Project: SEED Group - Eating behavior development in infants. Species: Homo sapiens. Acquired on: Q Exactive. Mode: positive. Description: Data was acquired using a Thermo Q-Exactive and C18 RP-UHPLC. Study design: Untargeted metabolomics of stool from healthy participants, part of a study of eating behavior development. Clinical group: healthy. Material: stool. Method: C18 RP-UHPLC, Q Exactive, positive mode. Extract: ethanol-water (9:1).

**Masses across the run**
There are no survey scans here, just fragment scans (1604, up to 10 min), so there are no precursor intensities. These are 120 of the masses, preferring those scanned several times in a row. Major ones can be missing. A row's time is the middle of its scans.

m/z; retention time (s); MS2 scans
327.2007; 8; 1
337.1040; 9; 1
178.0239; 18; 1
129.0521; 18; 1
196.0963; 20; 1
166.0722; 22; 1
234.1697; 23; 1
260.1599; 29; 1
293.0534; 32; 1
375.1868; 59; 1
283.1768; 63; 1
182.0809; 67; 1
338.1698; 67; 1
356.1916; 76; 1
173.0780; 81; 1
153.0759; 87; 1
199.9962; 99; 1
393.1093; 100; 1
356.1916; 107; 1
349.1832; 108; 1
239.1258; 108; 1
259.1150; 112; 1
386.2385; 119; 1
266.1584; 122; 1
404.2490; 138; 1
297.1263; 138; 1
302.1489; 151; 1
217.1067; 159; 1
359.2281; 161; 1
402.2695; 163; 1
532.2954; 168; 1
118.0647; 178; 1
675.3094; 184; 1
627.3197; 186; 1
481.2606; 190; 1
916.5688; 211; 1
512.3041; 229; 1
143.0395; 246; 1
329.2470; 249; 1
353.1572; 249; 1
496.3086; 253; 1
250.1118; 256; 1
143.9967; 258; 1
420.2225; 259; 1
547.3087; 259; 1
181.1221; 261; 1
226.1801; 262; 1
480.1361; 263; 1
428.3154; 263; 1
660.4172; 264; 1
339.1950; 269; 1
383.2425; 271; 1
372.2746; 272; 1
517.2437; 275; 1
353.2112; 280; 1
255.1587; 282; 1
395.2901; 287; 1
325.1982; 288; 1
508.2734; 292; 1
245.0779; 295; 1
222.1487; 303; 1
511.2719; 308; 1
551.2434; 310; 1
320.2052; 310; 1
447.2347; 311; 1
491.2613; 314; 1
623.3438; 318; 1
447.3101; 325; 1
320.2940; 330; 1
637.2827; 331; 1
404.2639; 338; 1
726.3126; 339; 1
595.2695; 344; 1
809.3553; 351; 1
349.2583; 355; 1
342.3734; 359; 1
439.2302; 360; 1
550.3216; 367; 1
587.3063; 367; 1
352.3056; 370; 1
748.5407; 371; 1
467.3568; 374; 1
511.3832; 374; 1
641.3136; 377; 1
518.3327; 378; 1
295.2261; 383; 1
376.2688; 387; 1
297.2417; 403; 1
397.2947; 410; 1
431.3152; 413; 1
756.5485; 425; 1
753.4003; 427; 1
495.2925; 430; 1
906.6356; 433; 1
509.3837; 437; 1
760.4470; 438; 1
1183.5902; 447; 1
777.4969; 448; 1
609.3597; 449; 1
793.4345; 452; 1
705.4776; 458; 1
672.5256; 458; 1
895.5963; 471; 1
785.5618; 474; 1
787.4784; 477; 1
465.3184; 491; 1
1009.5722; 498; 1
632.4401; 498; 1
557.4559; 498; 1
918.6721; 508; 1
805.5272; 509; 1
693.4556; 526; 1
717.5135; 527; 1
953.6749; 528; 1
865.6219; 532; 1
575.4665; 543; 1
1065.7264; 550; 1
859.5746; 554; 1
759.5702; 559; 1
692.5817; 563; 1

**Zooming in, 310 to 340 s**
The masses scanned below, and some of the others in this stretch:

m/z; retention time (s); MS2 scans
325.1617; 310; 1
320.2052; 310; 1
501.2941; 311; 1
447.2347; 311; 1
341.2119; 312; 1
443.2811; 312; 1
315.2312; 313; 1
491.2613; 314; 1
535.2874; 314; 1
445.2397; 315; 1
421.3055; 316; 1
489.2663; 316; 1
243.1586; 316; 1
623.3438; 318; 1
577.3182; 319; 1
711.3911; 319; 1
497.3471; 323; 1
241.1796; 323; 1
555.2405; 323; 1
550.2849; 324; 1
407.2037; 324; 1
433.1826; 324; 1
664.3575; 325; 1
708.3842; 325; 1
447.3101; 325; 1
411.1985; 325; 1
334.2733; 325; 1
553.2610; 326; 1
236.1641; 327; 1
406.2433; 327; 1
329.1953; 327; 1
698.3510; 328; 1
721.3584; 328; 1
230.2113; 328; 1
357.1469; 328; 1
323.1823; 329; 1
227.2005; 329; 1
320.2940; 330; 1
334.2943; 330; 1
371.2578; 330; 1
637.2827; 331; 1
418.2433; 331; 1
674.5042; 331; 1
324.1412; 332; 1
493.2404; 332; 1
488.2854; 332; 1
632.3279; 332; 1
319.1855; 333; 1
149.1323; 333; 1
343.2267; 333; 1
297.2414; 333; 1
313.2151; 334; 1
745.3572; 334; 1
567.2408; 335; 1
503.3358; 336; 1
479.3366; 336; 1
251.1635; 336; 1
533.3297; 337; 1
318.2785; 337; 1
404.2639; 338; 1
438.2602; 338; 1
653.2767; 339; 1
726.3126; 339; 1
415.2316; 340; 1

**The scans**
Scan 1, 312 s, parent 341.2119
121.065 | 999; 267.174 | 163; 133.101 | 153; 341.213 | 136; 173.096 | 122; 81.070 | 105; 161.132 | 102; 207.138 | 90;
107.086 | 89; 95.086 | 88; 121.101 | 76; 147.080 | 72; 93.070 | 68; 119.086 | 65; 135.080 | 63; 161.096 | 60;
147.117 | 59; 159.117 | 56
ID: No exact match. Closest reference: Methandrostenolone, CC12C=CC(=O)C=C1CCC1C2CCC2(C)C1CCC2(C)O ([M+H-H2O]+ 283.2056), shifted by +58.0055 (+C2H2O2). Ion formula C22H29O3+. Treat the relationship as a lead only.
Peak formulas, by exact mass:
m/z 341.213 C22H29O3+ (precursor)
m/z 207.138 C13H19O2+
m/z 173.096 C12H13O+
m/z 161.132 C12H17+
m/z 161.096 C11H13O+
m/z 147.117 C11H15+
m/z 147.080 C10H11O+
m/z 135.080 C9H11O+
m/z 121.065 C8H9O+
m/z 119.086 C9H11+
m/z 107.086 C8H11+
m/z 95.086 C7H11+
m/z 93.070 C7H9+
m/z 81.070 C6H9+

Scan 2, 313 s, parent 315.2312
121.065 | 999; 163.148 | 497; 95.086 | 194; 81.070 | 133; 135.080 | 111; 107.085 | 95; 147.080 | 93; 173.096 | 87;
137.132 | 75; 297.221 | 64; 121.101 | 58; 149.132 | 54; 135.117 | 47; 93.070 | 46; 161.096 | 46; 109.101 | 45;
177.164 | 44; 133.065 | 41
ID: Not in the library, but it fragments like Methandrostenolone (CC12C=CC(=O)C=C1CCC1C2CCC2(C)C1CCC2(C)O) offset by +14.0157 = +CH2. Formula C21H30O2, [M+H]+. Likely change: one more CH2 (methylated form or homolog).
Peak formulas, by exact mass:
m/z 297.221 C21H29O+ (H2O lost)
m/z 177.164 C13H21+
m/z 173.096 C12H13O+
m/z 163.148 C12H19+
m/z 161.096 C11H13O+
m/z 149.132 C11H17+
m/z 147.080 C10H11O+
m/z 137.132 C10H17+
m/z 135.117 C10H15+
m/z 135.080 C9H11O+
m/z 133.065 C9H9O+
m/z 121.065 C8H9O+
m/z 109.101 C8H13+
m/z 107.085 C8H11+
m/z 95.086 C7H11+
m/z 93.070 C7H9+
m/z 81.070 C6H9+

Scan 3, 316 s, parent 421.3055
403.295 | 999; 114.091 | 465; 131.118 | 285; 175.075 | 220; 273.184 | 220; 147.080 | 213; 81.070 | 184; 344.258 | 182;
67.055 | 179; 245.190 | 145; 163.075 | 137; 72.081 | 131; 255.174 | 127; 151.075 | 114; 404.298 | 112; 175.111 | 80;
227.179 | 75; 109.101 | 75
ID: Ion C24H41N2O4+, likely [M+H]+ of C24H40N2O4; structure open. Confidence 0.83.
Peak formulas, by exact mass:
m/z 403.295 C24H39N2O3+ (H2O lost)
m/z 344.258 C22H34NO2+ (C2H7NO2 lost)
m/z 273.184 C18H25O2+
m/z 245.190 C17H25O+
m/z 227.179 C17H23+
m/z 175.111 C12H15O+
m/z 175.075 C11H11O2+
m/z 163.075 C10H11O2+
m/z 151.075 C9H11O2+
m/z 147.080 C10H11O+
m/z 131.118 C6H15N2O+
m/z 114.091 C6H12NO+
m/z 109.101 C8H13+
m/z 81.070 C6H9+
m/z 72.081 C4H10N+
m/z 67.055 C5H7+

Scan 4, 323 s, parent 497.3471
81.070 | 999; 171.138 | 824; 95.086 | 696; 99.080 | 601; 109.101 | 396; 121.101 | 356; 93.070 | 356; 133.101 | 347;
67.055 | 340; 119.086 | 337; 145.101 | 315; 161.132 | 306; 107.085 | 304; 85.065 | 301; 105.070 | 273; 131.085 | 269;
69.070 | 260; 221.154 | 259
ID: Ion formula C28H49O7+; adduct and structure open. Another ion of the same compound would help confirm this. Confidence 0.93.
Peak formulas, by exact mass:
m/z 221.154 C14H21O2+
m/z 171.138 C10H19O2+
m/z 161.132 C12H17+
m/z 145.101 C11H13+
m/z 131.085 C10H11+
m/z 119.086 C9H11+
m/z 109.101 C8H13+
m/z 107.085 C8H11+
m/z 105.070 C8H9+
m/z 99.080 C6H11O+
m/z 95.086 C7H11+
m/z 93.070 C7H9+
m/z 85.065 C5H9O+
m/z 81.070 C6H9+
m/z 69.070 C5H9+
m/z 67.055 C5H7+

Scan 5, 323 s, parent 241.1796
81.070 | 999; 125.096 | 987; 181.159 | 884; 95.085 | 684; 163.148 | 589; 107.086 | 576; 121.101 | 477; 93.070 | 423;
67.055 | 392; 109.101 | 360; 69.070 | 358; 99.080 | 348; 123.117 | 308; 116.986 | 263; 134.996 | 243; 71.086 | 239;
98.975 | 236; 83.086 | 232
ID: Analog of FA 18:2;O; mass difference -56.0626, -C4H8. Ion C14H25O3+, neutral C14H24O3. Most simply C4H8 fewer (shorter chain), position undetermined. Treat the relationship as a lead only.
Peak formulas, by exact mass:
m/z 163.148 C12H19+ (C2H6O3 lost)
m/z 125.096 C8H13O+
m/z 123.117 C9H15+
m/z 109.101 C8H13+
m/z 107.086 C8H11+
m/z 99.080 C6H11O+
m/z 95.085 C7H11+
m/z 93.070 C7H9+
m/z 83.086 C6H11+
m/z 81.070 C6H9+
m/z 71.086 C5H11+
m/z 69.070 C5H9+
m/z 67.055 C5H7+

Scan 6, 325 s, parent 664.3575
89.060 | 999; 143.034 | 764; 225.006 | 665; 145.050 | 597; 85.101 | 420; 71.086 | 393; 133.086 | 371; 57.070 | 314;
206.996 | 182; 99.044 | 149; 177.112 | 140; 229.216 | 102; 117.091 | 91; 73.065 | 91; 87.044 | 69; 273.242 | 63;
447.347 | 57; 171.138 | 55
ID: Ion C28H58NO14S+, likely [M+NH4]+ of C28H54O14S; structure open. Confidence 0.93. Class: Fatty Acyls.
Structure candidates for C28H54O14S [M+NH4]+, most likely first:
CCCCCCCCCCOCCOCCOCCOCCOCCOCCOCCOC(=O)CC(C(=O)O)S(=O)(=O)O (in silico) 0.05
CCCCCCCCCCOCCOCCOCCOCCOCCOCCOCCOC(=O)C(CC(=O)O)S(=O)(=O)O (in silico) 0.05
other 0.90
Peak formulas, by exact mass:
m/z 273.242 C16H33O3+
m/z 229.216 C14H29O2+
m/z 225.006 C6H9O7S+
m/z 206.996 C6H7O6S+
m/z 177.112 C8H17O4+
m/z 171.138 C10H19O2+
m/z 145.050 C6H9O4+
m/z 143.034 C6H7O4+
m/z 117.091 C6H13O2+
m/z 99.044 C5H7O2+
m/z 89.060 C4H9O2+
m/z 87.044 C4H7O2+
m/z 85.101 C6H13+
m/z 73.065 C4H9O+
m/z 71.086 C5H11+
m/z 57.070 C4H9+

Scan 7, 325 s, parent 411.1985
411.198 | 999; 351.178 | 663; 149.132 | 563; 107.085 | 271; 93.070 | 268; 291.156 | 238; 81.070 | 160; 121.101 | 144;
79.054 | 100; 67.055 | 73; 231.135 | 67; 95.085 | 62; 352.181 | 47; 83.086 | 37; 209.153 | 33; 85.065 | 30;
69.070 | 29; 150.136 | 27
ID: Ion C19H32NaO8+, likely [M+Na]+ of C19H32O8; structure open. Confidence 0.99. Class: Carboxylic acids and derivatives.
Peak formulas, by exact mass:
m/z 411.198 C19H32NaO8+ (precursor)
m/z 351.178 C17H28NaO6+ (C2H4O2 lost)
m/z 291.156 C15H24NaO4+
m/z 231.135 C13H20NaO2+
m/z 209.153 C13H21O2+
m/z 149.132 C11H17+
m/z 107.085 C8H11+
m/z 95.085 C7H11+
m/z 93.070 C7H9+
m/z 85.065 C5H9O+
m/z 83.086 C6H11+
m/z 81.070 C6H9+
m/z 79.054 C6H7+
m/z 69.070 C5H9+
m/z 67.055 C5H7+

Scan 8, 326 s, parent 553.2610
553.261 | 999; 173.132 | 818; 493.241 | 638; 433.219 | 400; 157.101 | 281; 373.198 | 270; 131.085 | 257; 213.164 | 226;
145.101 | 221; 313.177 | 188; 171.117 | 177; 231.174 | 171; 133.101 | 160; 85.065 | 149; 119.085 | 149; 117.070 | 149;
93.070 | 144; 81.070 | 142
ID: Ion C26H42NaO11+, likely [M+Na]+ of C26H42O11; structure open. Confidence 0.93.
Peak formulas, by exact mass:
m/z 553.261 C26H42NaO11+ (precursor)
m/z 493.241 C24H38NaO9+ (C2H4O2 lost)
m/z 433.219 C22H34NaO7+
m/z 373.198 C20H30NaO5+
m/z 313.177 C18H26NaO3+
m/z 231.174 C16H23O+
m/z 213.164 C16H21+
m/z 173.132 C13H17+
m/z 171.117 C13H15+
m/z 157.101 C12H13+
m/z 145.101 C11H13+
m/z 131.085 C10H11+
m/z 119.085 C9H11+
m/z 117.070 C9H9+
m/z 93.070 C7H9+
m/z 85.065 C5H9O+
m/z 81.070 C6H9+

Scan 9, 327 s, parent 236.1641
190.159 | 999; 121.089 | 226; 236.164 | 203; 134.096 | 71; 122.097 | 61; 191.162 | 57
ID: Ion C14H22NO2+, likely [M+H]+ of C14H21NO2; structure open. Confidence 1.00. Class: Carboxylic acids and derivatives.
Structure candidates for C14H21NO2 [M+H]+, most likely first:
2-(2,6-dimethylanilino)-4-methylpentanoic acid, Cc1cccc(C)c1NC(CC(C)C)C(=O)O 0.11
2-(3,5-dimethylanilino)-4-methylpentanoic acid, Cc1cc(C)cc(NC(CC(C)C)C(=O)O)c1 0.06
other 0.83
Peak formulas, by exact mass:
m/z 236.164 C14H22NO2+ (precursor)
m/z 190.159 C13H20N+ (CH2O2 lost)
m/z 134.096 C9H12N+
m/z 122.097 C8H12N+

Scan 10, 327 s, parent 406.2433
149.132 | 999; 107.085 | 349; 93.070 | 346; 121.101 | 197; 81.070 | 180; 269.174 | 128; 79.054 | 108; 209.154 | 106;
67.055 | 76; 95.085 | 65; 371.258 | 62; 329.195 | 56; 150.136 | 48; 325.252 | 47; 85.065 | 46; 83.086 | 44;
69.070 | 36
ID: Comes out with scan 7, and the two masses fit one molecule, C19H32O8, as [M+Na]+ there and [M+NH4]+ here. The ion is then C19H36NO8+.
Peak formulas, by exact mass:
m/z 329.195 C17H29O6+ (C2H7NO2 lost)
m/z 269.174 C15H25O4+
m/z 209.154 C13H21O2+
m/z 149.132 C11H17+
m/z 107.085 C8H11+
m/z 95.085 C7H11+
m/z 93.070 C7H9+
m/z 85.065 C5H9O+
m/z 83.086 C6H11+
m/z 81.070 C6H9+
m/z 79.054 C6H7+
m/z 67.055 C5H7+

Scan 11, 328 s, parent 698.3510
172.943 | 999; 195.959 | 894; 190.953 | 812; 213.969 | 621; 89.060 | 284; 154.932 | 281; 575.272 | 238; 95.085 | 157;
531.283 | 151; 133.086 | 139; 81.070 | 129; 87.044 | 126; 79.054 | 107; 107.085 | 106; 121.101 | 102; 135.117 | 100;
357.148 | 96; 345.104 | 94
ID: Low-mass fragments fit 135.117 C10H15+, 107.085 C8H11+, 95.085 C7H11+, 89.060 C4H9O2+, 87.044 C4H7O2+, 81.070 C6H9+, 79.054 C6H7+.

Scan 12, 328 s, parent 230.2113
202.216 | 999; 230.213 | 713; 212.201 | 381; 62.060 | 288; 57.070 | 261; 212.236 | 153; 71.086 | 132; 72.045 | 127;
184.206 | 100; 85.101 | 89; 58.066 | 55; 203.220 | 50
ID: Ion C13H28NO2+, likely [M+H]+ of C13H27NO2; structure open. Confidence 0.93.
Peak formulas, by exact mass:
m/z 230.213 C13H28NO2+ (precursor)
m/z 212.201 C13H26NO+ (H2O lost)
m/z 202.216 C12H28NO+ (CO lost)
m/z 184.206 C12H26N+ (CH2O2 lost)
m/z 85.101 C6H13+
m/z 72.045 C3H6NO+
m/z 71.086 C5H11+
m/z 62.060 C2H8NO+
m/z 58.066 C3H8N+
m/z 57.070 C4H9+

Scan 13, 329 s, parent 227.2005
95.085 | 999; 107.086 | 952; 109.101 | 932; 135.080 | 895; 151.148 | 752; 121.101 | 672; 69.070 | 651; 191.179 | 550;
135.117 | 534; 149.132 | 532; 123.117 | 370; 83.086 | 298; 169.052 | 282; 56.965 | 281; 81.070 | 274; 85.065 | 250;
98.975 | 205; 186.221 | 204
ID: Ion C14H27O2+, likely [M+H]+ of C14H26O2; structure open. Confidence 0.96.
Peak formulas, by exact mass:
m/z 191.179 C14H23+ (2 H2O lost)
m/z 151.148 C11H19+ (C3H8O2 lost)
m/z 149.132 C11H17+
m/z 123.117 C9H15+
m/z 109.101 C8H13+
m/z 107.086 C8H11+
m/z 95.085 C7H11+
m/z 85.065 C5H9O+
m/z 83.086 C6H11+
m/z 81.070 C6H9+
m/z 69.070 C5H9+

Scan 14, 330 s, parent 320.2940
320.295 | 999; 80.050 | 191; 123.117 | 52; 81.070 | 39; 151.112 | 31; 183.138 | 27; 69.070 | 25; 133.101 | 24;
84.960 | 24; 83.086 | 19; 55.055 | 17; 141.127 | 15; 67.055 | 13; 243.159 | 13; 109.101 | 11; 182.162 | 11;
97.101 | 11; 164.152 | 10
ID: Ion formula C21H38NO+; adduct and structure open. Confidence 0.93.
Structure candidates for C21H38NO [M]+, most likely first:
16-pyridin-1-ium-1-ylhexadecan-1-ol, OCCCCCCCCCCCCCCCC[n+]1ccccc1 0.10
other 0.90
Peak formulas, by exact mass:
m/z 320.295 C21H38NO+ (precursor)
m/z 151.112 C10H15O+
m/z 141.127 C9H17O+
m/z 123.117 C9H15+
m/z 109.101 C8H13+
m/z 97.101 C7H13+
m/z 83.086 C6H11+
m/z 81.070 C6H9+
m/z 80.050 C5H6N+
m/z 69.070 C5H9+
m/z 67.055 C5H7+
m/z 55.055 C4H7+

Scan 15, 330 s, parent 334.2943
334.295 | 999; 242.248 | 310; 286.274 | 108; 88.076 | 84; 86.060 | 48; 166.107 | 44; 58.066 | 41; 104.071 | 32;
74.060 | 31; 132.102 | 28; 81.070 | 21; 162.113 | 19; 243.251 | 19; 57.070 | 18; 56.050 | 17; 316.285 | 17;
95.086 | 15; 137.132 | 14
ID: Ion formula C18H40NO4+; adduct and structure open. Confidence 0.99. Class: Organonitrogen compounds.
Peak formulas, by exact mass:
m/z 334.295 C18H40NO4+ (precursor)
m/z 316.285 C18H38NO3+ (H2O lost)
m/z 286.274 C17H36NO2+ (CH4O2 lost)
m/z 242.248 C15H32NO+ (C3H8O3 lost)
m/z 166.107 C6H16NO4+
m/z 162.113 C7H16NO3+
m/z 137.132 C10H17+
m/z 132.102 C6H14NO2+
m/z 104.071 C4H10NO2+
m/z 95.086 C7H11+
m/z 88.076 C4H10NO+
m/z 86.060 C4H8NO+
m/z 81.070 C6H9+
m/z 74.060 C3H8NO+
m/z 58.066 C3H8N+
m/z 57.070 C4H9+
m/z 56.050 C3H6N+

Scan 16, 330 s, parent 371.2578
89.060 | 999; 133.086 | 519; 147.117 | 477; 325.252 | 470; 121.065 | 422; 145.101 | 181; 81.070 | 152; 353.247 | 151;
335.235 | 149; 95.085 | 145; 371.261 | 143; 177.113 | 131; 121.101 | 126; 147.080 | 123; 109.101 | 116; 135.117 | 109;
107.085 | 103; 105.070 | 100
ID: Ion formula C24H35O3+; adduct and structure open. Confidence 1.00.
Structure candidates for C24H36O4 [M+H-H2O]+, most likely first:
3,12-Diketocholanic acid, CC(CCC(=O)O)C1CCC2C3CCC4CC(=O)CCC4(C)C3CC(=O)C12C 0.26
other 0.74
Peak formulas, by exact mass:
m/z 371.261 C24H35O3+ (precursor)
m/z 353.247 C24H33O2+ (H2O lost)
m/z 335.235 C24H31O+ (2 H2O lost)
m/z 325.252 C23H33O+ (CH2O2 lost)
m/z 147.117 C11H15+
m/z 147.080 C10H11O+
m/z 145.101 C11H13+
m/z 135.117 C10H15+
m/z 121.065 C8H9O+
m/z 109.101 C8H13+
m/z 107.085 C8H11+
m/z 105.070 C8H9+
m/z 95.085 C7H11+
m/z 81.070 C6H9+

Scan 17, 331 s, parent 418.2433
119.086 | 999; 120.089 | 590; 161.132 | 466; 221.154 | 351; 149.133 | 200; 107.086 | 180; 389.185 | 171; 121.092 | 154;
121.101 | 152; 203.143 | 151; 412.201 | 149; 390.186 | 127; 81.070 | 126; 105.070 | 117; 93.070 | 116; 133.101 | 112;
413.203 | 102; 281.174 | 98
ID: Ion C20H36NO8+, likely [M+NH4]+ of C20H32O8; structure open. Confidence 0.96.
Peak formulas, by exact mass:
m/z 281.174 C16H25O4+
m/z 221.154 C14H21O2+
m/z 203.143 C14H19O+
m/z 161.132 C12H17+
m/z 149.133 C11H17+
m/z 119.086 C9H11+
m/z 107.086 C8H11+
m/z 105.070 C8H9+
m/z 93.070 C7H9+
m/z 81.070 C6H9+

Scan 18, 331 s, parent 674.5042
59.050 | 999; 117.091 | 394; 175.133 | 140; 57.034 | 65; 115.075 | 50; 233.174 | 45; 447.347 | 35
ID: Best structure, with high confidence: PPG (11), CC(O)COC(C)COC(C)COC(C)COC(C)COC(C)COC(C)COC(C)COC(C)COC(C)COC(C)CO (C33H68O12, [M+NH4]+). Confidence 0.94. Class: Organooxygen compounds.
Structure candidates for C33H68O12 [M+NH4]+, most likely first:
PPG (11), CC(O)COC(C)COC(C)COC(C)COC(C)COC(C)COC(C)COC(C)COC(C)COC(C)COC(C)CO 0.94
other 0.06
Peak formulas, by exact mass:
m/z 233.174 C12H25O4+
m/z 175.133 C9H19O3+
m/z 117.091 C6H13O2+
m/z 115.075 C6H11O2+
m/z 59.050 C3H7O+
m/z 57.034 C3H5O+

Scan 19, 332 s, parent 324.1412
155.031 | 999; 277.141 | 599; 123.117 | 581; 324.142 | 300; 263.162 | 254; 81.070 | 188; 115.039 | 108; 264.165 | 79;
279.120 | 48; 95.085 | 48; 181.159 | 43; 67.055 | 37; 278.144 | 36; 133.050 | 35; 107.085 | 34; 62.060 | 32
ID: Ion C14H23NNaO6+, likely [M+Na]+ of C14H23NO6; structure open. Confidence 0.94. Class: Fatty Acyls.
Peak formulas, by exact mass:
m/z 324.142 C14H23NNaO6+ (precursor)
m/z 279.120 C13H20NaO5+ (CH3NO lost)
m/z 181.159 C12H21O+
m/z 155.031 C5H8NaO4+
m/z 123.117 C9H15+
m/z 115.039 C5H7O3+
m/z 95.085 C7H11+
m/z 81.070 C6H9+

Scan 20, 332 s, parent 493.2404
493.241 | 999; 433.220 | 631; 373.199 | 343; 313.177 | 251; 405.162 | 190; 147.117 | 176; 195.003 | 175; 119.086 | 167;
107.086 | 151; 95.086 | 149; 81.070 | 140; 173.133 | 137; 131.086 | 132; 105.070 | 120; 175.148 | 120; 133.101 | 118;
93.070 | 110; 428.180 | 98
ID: Ion C24H38NaO9+, likely [M+Na]+ of C24H38O9; structure open. Confidence 0.90.
Peak formulas, by exact mass:
m/z 493.241 C24H38NaO9+ (precursor)
m/z 433.220 C22H34NaO7+ (C2H4O2 lost)
m/z 373.199 C20H30NaO5+
m/z 313.177 C18H26NaO3+
m/z 175.148 C13H19+
m/z 173.133 C13H17+
m/z 147.117 C11H15+
m/z 131.086 C10H11+
m/z 119.086 C9H11+
m/z 107.086 C8H11+
m/z 105.070 C8H9+
m/z 95.086 C7H11+
m/z 93.070 C7H9+
m/z 81.070 C6H9+

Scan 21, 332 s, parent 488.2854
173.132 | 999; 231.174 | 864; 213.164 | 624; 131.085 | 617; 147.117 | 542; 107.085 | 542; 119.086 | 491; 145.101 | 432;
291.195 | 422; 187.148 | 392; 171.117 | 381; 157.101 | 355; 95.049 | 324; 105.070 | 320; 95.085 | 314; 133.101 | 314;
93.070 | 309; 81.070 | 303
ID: Appears at about the same time as scan 20, and the two masses fit one molecule, C24H38O9, as [M+Na]+ there and [M+NH4]+ here. The ion is then C24H42NO9+.
Peak formulas, by exact mass:
m/z 291.195 C18H27O3+
m/z 231.174 C16H23O+
m/z 213.164 C16H21+
m/z 187.148 C14H19+
m/z 173.132 C13H17+
m/z 171.117 C13H15+
m/z 157.101 C12H13+
m/z 147.117 C11H15+
m/z 145.101 C11H13+
m/z 131.085 C10H11+
m/z 119.086 C9H11+
m/z 107.085 C8H11+
m/z 105.070 C8H9+
m/z 95.085 C7H11+
m/z 95.049 C6H7O+
m/z 93.070 C7H9+
m/z 81.070 C6H9+

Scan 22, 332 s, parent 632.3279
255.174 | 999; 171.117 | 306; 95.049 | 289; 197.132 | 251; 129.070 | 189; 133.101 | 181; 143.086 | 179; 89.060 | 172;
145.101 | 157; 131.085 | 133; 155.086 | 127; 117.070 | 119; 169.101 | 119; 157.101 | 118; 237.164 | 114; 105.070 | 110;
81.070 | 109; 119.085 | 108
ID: Ion C30H50NO13+, likely [M+NH4]+ of C30H46O13; structure open. Confidence 0.96.
Peak formulas, by exact mass:
m/z 255.174 C18H23O+
m/z 237.164 C18H21+
m/z 197.132 C15H17+
m/z 171.117 C13H15+
m/z 169.101 C13H13+
m/z 157.101 C12H13+
m/z 155.086 C12H11+
m/z 145.101 C11H13+
m/z 143.086 C11H11+
m/z 131.085 C10H11+
m/z 129.070 C10H9+
m/z 119.085 C9H11+
m/z 117.070 C9H9+
m/z 105.070 C8H9+
m/z 95.049 C6H7O+
m/z 89.060 C4H9O2+
m/z 81.070 C6H9+

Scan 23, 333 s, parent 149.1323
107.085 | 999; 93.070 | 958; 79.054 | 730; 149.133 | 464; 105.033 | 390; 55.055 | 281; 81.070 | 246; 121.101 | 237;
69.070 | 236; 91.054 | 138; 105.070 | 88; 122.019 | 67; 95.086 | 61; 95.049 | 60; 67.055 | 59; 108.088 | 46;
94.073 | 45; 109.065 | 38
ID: Ion formula C11H17+; adduct and structure open. May be an in-source fragment. Confidence 1.00.
Peak formulas, by exact mass:
m/z 149.133 C11H17+ (precursor)
m/z 107.085 C8H11+ (C3H6 lost)
m/z 105.070 C8H9+ (C3H8 lost)
m/z 95.086 C7H11+ (C4H6 lost)
m/z 93.070 C7H9+ (C4H8 lost)
m/z 91.054 C7H7+ (C4H10 lost)
m/z 81.070 C6H9+ (C5H8 lost)
m/z 79.054 C6H7+ (C5H10 lost)
m/z 69.070 C5H9+ (C6H8 lost)
m/z 67.055 C5H7+ (C6H10 lost)
m/z 55.055 C4H7+ (C7H10 lost)

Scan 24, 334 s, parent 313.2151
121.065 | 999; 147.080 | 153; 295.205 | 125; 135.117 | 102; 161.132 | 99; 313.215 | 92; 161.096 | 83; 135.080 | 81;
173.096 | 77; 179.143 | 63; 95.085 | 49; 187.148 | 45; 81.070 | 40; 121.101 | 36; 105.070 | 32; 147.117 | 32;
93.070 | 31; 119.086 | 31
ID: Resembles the [M+H]+ spectrum of 17alpha-Ethinylestradiol-3-methylether (C#CC1(O)CCC2C3CCc4cc(OC)ccc4C3CCC21C, m/z 311.2006); the precursor differs by +H2. Ion C21H29O2+, neutral C21H28O2. Reads as two more hydrogens (a reduced form). The scaffold is a hypothesis.
Peak formulas, by exact mass:
m/z 313.215 C21H29O2+ (precursor)
m/z 295.205 C21H27O+ (H2O lost)
m/z 187.148 C14H19+
m/z 173.096 C12H13O+
m/z 161.132 C12H17+
m/z 161.096 C11H13O+
m/z 147.117 C11H15+
m/z 147.080 C10H11O+
m/z 135.117 C10H15+
m/z 135.080 C9H11O+
m/z 121.065 C8H9O+
m/z 119.086 C9H11+
m/z 105.070 C8H9+
m/z 95.085 C7H11+
m/z 93.070 C7H9+
m/z 81.070 C6H9+

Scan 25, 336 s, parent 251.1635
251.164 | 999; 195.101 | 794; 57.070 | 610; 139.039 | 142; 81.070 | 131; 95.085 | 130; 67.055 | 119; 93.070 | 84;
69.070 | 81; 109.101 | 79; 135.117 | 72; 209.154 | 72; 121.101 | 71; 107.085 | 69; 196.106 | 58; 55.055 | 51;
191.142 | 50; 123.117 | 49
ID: Ion formula C15H23O3+; adduct and structure open. Confidence 1.00.
Peak formulas, by exact mass:
m/z 251.164 C15H23O3+ (precursor)
m/z 209.154 C13H21O2+ (C2H2O lost)
m/z 195.101 C11H15O3+ (C4H8 lost)
m/z 139.039 C7H7O3+
m/z 135.117 C10H15+
m/z 123.117 C9H15+
m/z 109.101 C8H13+
m/z 107.085 C8H11+
m/z 95.085 C7H11+
m/z 93.070 C7H9+
m/z 81.070 C6H9+
m/z 69.070 C5H9+
m/z 67.055 C5H7+
m/z 57.070 C4H9+
m/z 55.055 C4H7+

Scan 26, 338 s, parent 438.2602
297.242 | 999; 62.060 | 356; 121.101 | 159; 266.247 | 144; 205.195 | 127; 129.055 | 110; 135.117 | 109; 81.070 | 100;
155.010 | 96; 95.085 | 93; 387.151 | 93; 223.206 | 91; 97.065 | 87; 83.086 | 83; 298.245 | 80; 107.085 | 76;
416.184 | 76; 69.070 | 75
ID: [M+H]+ of LPE 15:1, C20H40NO7P (rule-based lipid annotation).
Peak formulas, by exact mass:
m/z 297.242 C18H33O3+
m/z 266.247 C17H32NO+
m/z 223.206 C15H27O+
m/z 205.195 C15H25+
m/z 155.010 C3H8O5P+
m/z 135.117 C10H15+
m/z 129.055 C6H9O3+
m/z 107.085 C8H11+
m/z 97.065 C6H9O+
m/z 95.085 C7H11+
m/z 83.086 C6H11+
m/z 81.070 C6H9+
m/z 69.070 C5H9+
m/z 62.060 C2H8NO+

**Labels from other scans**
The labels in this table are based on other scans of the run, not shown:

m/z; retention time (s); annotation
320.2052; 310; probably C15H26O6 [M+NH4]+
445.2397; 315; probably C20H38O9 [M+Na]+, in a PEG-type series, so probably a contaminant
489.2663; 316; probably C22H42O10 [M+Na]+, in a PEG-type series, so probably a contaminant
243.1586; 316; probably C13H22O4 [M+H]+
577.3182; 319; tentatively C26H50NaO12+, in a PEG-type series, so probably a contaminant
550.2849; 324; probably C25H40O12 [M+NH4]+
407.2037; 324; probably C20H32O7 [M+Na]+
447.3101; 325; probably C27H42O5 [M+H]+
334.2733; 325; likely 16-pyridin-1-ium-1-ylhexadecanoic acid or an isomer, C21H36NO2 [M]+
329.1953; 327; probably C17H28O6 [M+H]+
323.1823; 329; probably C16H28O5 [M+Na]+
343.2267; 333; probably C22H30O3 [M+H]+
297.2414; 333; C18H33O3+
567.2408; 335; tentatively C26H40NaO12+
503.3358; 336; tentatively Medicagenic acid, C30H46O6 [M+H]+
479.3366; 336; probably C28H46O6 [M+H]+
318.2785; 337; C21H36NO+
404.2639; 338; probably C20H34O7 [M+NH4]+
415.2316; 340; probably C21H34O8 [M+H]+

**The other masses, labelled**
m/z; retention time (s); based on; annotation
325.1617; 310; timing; probably [M+Na]+ of the molecule that gives 320.2052 (C15H26O6)
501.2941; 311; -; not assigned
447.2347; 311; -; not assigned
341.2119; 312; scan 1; C22H29O3+
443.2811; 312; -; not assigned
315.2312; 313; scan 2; probably C21H30O2 [M+H]+
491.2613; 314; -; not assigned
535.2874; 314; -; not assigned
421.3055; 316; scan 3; probably C24H40N2O4 [M+H]+
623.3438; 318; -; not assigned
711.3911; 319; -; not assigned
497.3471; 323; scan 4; probably C28H49O7+
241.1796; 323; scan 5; C14H25O3+
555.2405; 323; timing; probably [M+Na]+ of the molecule that gives 550.2849 (C25H40O12)
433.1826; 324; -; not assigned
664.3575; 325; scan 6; probably C28H54O14S [M+NH4]+
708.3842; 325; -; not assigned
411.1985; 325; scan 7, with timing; probably [M+Na]+ of the molecule that gives 406.2433 (C19H32O8)
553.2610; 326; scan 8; probably C26H42O11 [M+Na]+
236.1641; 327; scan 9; probably C14H21NO2 [M+H]+
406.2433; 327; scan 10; probably C19H32O8 [M+NH4]+
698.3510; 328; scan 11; not assigned
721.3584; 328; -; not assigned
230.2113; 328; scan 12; probably C13H27NO2 [M+H]+
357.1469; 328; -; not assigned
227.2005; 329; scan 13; probably C14H26O2 [M+H]+
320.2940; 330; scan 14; C21H38NO+
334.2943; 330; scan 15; C18H40NO4+
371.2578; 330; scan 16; C24H35O3+
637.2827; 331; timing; probably [M+Na]+ of the molecule that gives 632.3279 (C30H46O13)
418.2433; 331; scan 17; probably C20H32O8 [M+NH4]+
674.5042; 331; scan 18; PPG (11), C33H68O12 [M+NH4]+, usually a lab contaminant
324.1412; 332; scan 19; probably C14H23NO6 [M+Na]+
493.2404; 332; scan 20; probably C24H38O9 [M+Na]+
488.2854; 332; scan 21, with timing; probably [M+NH4]+ of the molecule that gives 493.2404 (C24H38O9)
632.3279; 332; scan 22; probably C30H46O13 [M+NH4]+
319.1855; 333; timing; probably [M+NH4]+ of the molecule that gives 324.1412 (C14H23NO6)
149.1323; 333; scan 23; C11H17+
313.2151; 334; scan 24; probably C21H28O2 [M+H]+
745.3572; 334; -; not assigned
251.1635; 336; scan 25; C15H23O3+
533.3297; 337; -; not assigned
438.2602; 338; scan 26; LPE 15:1, C20H40NO7P [M+H]+
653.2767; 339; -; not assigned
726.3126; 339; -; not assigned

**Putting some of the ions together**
- At 310 s, 2 masses probably come from one molecule, C15H26O6: 320.2052 [M+NH4]+ and 325.1617 [M+Na]+.
- At 324 s, 2 masses probably come from one molecule, C25H40O12: 550.2849 [M+NH4]+ and 555.2405 [M+Na]+.
- At 327 s, 2 masses probably come from one molecule, C19H32O8: 406.2433 [M+NH4]+ and 411.1985 [M+Na]+.
- At 332 s, 2 masses probably come from one molecule, C14H23NO6: 324.1412 [M+Na]+ and 319.1855 [M+NH4]+.
- At 332 s, 2 masses probably come from one molecule, C24H38O9: 493.2404 [M+Na]+ and 488.2854 [M+NH4]+.
- At 332 s, 2 masses probably come from one molecule, C30H46O13: 632.3279 [M+NH4]+ and 637.2827 [M+Na]+.